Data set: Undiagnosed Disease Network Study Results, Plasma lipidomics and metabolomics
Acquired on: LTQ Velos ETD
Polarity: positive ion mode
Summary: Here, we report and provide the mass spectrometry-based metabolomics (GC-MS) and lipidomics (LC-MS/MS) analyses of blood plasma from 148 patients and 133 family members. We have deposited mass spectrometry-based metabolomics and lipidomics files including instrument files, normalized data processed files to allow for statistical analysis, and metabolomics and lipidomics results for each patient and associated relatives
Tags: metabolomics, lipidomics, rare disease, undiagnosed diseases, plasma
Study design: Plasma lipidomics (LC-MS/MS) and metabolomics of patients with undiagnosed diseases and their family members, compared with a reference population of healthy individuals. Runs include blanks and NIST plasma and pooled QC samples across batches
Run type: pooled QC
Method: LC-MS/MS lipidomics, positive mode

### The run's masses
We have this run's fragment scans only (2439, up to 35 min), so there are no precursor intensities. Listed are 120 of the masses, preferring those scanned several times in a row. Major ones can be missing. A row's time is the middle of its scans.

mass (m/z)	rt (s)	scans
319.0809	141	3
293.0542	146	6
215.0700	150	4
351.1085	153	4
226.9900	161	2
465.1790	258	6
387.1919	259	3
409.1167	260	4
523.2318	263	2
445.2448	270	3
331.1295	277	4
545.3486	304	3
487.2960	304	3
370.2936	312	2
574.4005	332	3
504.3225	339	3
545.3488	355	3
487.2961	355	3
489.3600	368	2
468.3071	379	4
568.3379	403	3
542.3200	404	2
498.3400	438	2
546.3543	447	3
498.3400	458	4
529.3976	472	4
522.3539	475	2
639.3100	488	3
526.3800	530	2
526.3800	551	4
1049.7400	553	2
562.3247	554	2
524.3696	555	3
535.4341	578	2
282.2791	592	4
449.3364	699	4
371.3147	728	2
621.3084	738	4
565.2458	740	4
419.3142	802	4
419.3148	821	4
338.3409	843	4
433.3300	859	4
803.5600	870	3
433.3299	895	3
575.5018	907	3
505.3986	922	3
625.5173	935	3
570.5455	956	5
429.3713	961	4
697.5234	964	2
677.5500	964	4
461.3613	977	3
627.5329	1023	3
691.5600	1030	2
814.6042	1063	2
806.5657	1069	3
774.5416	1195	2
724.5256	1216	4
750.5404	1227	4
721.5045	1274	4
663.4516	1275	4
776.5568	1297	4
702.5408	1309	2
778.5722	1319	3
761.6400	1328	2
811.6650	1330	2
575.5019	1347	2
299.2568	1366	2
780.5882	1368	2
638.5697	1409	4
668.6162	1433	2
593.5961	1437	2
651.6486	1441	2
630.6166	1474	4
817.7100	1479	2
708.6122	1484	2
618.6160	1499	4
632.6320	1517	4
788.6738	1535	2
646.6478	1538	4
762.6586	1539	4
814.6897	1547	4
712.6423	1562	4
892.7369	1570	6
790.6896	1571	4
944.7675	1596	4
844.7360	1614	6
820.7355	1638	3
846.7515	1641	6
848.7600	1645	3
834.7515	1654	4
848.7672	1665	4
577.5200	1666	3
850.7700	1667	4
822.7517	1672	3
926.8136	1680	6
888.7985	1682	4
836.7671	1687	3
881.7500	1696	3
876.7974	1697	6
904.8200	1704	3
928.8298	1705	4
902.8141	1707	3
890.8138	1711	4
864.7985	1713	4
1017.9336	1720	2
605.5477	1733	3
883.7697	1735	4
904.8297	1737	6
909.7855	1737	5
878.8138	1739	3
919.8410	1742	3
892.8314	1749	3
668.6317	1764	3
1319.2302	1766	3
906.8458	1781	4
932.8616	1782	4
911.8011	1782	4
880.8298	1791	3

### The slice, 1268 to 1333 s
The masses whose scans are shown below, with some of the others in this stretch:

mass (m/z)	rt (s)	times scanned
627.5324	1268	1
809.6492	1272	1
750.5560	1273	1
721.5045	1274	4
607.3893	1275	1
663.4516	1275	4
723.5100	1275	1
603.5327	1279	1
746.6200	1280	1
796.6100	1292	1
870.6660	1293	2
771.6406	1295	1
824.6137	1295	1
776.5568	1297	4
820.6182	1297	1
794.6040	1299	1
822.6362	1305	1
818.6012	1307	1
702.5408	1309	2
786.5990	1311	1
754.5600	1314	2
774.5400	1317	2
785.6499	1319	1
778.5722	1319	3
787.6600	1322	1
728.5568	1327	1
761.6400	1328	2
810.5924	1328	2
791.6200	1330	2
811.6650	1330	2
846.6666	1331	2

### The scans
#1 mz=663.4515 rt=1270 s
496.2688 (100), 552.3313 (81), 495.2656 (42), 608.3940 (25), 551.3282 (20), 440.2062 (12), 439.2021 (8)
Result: [M+H]+ of C42H63O4P, probably Tris(2,4-di-tert-butylphenyl)phosphate, CC(C)(C)c1ccc(OP(=O)(Oc2ccc(C(C)(C)C)cc2C(C)(C)C)Oc2ccc(C(C)(C)C)cc2C(C)(C)C)c(C(C)(C)C)c1.

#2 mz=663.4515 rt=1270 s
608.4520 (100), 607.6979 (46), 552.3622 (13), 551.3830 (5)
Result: The ion is C42H64O4P+. This scan alone may not settle the call. Some main peaks are unassigned, so the spectrum may be mixed.

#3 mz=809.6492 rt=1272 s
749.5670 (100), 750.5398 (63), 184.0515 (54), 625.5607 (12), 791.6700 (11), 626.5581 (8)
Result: A weak lead: SM 42:4;O2, C47H89N2O6P, [M+H]+. This scan alone may not settle the call.
Peaks: 749.5670 C44H80NO6P+•

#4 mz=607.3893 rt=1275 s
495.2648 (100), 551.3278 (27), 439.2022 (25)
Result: Ion C38H56O4P+, likely [M+H]+ of C38H55O4P; structure open. Likely class: Organic phosphoric acids and derivatives.
Structure candidates for C38H55O4P [M+H]+, most likely first: CC(C)(C)c1ccc(OP(=O)(Oc2ccc(C(C)(C)C)cc2C(C)(C)C)Oc2ccc(C(C)(C)C)cc2C(C)(C)C)cc1 (in silico) (16%) | (2-tert-butylphenyl) bis(2,4-ditert-butylphenyl) phosphate, CC(C)(C)c1ccc(OP(=O)(Oc2ccccc2C(C)(C)C)Oc2ccc(C(C)(C)C)cc2C(C)(C)C)c(C(C)(C)C)c1 (4%) | none of these (80%)
Peaks: 551.3278 C34H48O4P+ (loss of C4H8) | 495.2648 C30H40O4P+ | 439.2022 C26H32O4P+

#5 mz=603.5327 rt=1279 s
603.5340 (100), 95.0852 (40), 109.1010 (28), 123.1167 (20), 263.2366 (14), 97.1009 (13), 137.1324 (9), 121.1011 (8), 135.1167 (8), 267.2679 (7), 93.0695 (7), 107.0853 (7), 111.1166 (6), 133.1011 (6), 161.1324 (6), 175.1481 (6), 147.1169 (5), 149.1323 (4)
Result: Ion C39H71O4+, likely [M+H-H2O]+ of C39H72O5; structure open. Likely class: Glycerolipids.
Peaks: 603.5340 precursor | 267.2679 C18H35O+ | 263.2366 C18H31O+ | 175.1481 C13H19+ | 161.1324 C12H17+ | 149.1323 C11H17+ | 147.1169 C11H15+ | 137.1324 C10H17+ | 135.1167 C10H15+ | 133.1011 C10H13+ | 123.1167 C9H15+ | 121.1011 C9H13+ | 111.1166 C8H15+ | 109.1010 C8H13+ | 107.0853 C8H11+ | 97.1009 C7H13+ | 95.0852 C7H11+ | 93.0695 C7H9+

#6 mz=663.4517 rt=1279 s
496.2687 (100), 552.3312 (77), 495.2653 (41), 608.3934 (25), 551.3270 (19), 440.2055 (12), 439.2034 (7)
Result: [M+H]+ of C42H63O4P, probably Tris(2,4-di-tert-butylphenyl)phosphate, CC(C)(C)c1ccc(OP(=O)(Oc2ccc(C(C)(C)C)cc2C(C)(C)C)Oc2ccc(C(C)(C)C)cc2C(C)(C)C)c(C(C)(C)C)c1.

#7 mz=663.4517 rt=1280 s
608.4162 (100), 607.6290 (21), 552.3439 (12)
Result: The ion is C42H64O4P+. This scan alone may not settle the call.

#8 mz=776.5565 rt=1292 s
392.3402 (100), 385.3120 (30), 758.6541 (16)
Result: Tentative composition C45H79NO7P+.

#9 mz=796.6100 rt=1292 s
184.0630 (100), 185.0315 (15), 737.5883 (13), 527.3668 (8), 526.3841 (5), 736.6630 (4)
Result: Tentative composition C46H85NO7P+. What was isolated is the M+2 isotope of that ion.

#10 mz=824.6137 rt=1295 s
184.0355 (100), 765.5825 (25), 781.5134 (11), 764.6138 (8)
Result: Tentative composition C47H87NO8P+.
Peaks: 184.0355 C8H8O5+•

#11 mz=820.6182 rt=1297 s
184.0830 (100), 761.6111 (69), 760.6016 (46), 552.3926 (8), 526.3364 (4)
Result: Tentative composition C48H87NO7P+. This scan alone may not settle the call.

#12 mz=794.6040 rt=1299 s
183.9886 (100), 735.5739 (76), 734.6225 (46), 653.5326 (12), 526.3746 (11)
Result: Tentative composition C46H85NO7P+. This scan alone may not settle the call.

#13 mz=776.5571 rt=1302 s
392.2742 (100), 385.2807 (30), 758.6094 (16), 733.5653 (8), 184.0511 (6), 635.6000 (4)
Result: Tentative composition C45H79NO7P+. This scan alone may not settle the call.

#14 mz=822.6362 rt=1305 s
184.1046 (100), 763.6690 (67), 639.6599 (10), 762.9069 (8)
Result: Tentative composition C48H89NO7P+. This scan alone may not settle the call. Some main peaks are unassigned, so the spectrum may be mixed.

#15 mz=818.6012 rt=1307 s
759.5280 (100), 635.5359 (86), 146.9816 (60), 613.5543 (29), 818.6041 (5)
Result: Ion C46H86NNaO7P+, likely [M+Na]+ of C46H86NO7P; structure open. Likely class: Glycerophospholipids.
Peaks: 818.6041 precursor | 759.5280 C43H77NaO7P+ (loss of C3H9N) | 146.9816 C2H5NaO4P+

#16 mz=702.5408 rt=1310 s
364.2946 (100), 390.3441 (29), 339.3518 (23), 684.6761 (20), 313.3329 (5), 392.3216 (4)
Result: Tentative composition C39H77NO7P+. This scan alone may not settle the call.

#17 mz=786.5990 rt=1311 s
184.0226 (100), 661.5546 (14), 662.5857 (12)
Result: The ion is C44H85NO8P+. This scan alone may not settle the call.

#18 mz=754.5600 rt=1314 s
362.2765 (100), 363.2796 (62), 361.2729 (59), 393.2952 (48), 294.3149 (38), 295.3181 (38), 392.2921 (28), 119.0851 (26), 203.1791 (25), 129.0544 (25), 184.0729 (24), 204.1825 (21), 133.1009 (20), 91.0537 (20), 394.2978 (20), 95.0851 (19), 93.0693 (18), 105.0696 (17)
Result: By mass alone: 133.1009 C10H13+, 129.0544 C6H9O3+, 119.0851 C9H11+, 105.0696 C8H9+, 95.0851 C7H11+, 93.0693 C7H9+, 91.0537 C7H7+.

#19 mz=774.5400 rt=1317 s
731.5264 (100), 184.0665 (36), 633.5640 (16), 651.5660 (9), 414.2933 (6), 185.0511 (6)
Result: Tentative composition C45H77NO7P+.
Peaks: 731.5264 C43H74NO6P+•

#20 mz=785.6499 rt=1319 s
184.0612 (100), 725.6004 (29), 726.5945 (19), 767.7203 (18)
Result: Likely the lipid SM 40:2;O2 (C45H89N2O6P, [M+H]+). This scan alone may not settle the call.

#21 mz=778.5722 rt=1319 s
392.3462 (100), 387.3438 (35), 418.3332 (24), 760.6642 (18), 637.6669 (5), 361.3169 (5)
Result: The ion is C45H81NO7P+. This scan alone may not settle the call.

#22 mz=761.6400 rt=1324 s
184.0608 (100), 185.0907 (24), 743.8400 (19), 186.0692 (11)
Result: Tentative composition C43H88N2O6P+. What was isolated is the M+2 isotope of that ion.

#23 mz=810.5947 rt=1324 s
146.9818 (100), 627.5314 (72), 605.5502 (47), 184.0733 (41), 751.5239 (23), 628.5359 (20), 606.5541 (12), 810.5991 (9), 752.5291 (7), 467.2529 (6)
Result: The ion is C44H86NNaO8P+. This scan alone may not settle the call.
Peaks: 810.5991 precursor | 751.5239 C41H77NaO8P+ (loss of C3H9N) | 605.5502 C39H73O4+ | 467.2529 C23H41NaO6P+ | 146.9818 C2H5NaO4P+

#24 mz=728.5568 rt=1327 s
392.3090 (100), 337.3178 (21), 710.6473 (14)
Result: Tentative composition C41H79NO7P+. This scan alone may not settle the call.

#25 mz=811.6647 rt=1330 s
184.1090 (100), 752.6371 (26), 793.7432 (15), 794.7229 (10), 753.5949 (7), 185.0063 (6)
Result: Likely the lipid SM 42:3;O2 (C47H91N2O6P, [M+H]+). This scan alone may not settle the call.
Peaks: 184.1090 C6H19NO3P+

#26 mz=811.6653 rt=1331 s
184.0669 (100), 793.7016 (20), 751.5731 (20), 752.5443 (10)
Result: The ion is C47H92N2O6P+. This scan alone may not settle the call. Some main peaks are unassigned, so the spectrum may be mixed.

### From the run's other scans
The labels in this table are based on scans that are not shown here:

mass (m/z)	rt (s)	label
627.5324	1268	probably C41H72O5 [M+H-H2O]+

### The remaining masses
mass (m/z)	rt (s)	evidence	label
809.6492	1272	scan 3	tentatively SM 42:4;O2, C47H89N2O6P [M+H]+
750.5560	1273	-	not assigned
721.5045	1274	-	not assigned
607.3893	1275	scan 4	probably C38H55O4P [M+H]+
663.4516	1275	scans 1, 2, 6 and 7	likely Tris(2,4-di-tert-butylphenyl)phosphate, C42H63O4P [M+H]+, usually a lab contaminant
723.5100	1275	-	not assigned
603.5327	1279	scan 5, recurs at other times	probably C39H72O5 [M+H-H2O]+ (perhaps background, or a peak's tail)
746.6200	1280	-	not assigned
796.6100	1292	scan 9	perhaps an isotope peak of C46H85NO7P+
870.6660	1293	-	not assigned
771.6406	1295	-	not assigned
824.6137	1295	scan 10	tentatively C47H87NO8P+
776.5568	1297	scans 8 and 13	tentatively C45H79NO7P+
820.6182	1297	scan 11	tentatively C48H87NO7P+
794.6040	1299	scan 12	tentatively C46H85NO7P+
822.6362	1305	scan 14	tentatively C48H89NO7P+ (the spectrum may be mixed)
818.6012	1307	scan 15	probably C46H86NO7P [M+Na]+
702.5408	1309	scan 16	tentatively C39H77NO7P+
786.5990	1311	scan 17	probably C44H85NO8P+
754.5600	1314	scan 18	not assigned
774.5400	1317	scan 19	tentatively C45H77NO7P+
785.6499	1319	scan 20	likely SM 40:2;O2, C45H89N2O6P [M+H]+
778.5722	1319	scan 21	probably C45H81NO7P+
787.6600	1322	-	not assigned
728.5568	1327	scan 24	tentatively C41H79NO7P+
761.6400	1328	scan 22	perhaps an isotope peak of C43H88N2O6P+
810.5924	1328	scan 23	probably C44H86NNaO8P+
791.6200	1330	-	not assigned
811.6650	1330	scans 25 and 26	likely SM 42:3;O2, C47H91N2O6P [M+H]+
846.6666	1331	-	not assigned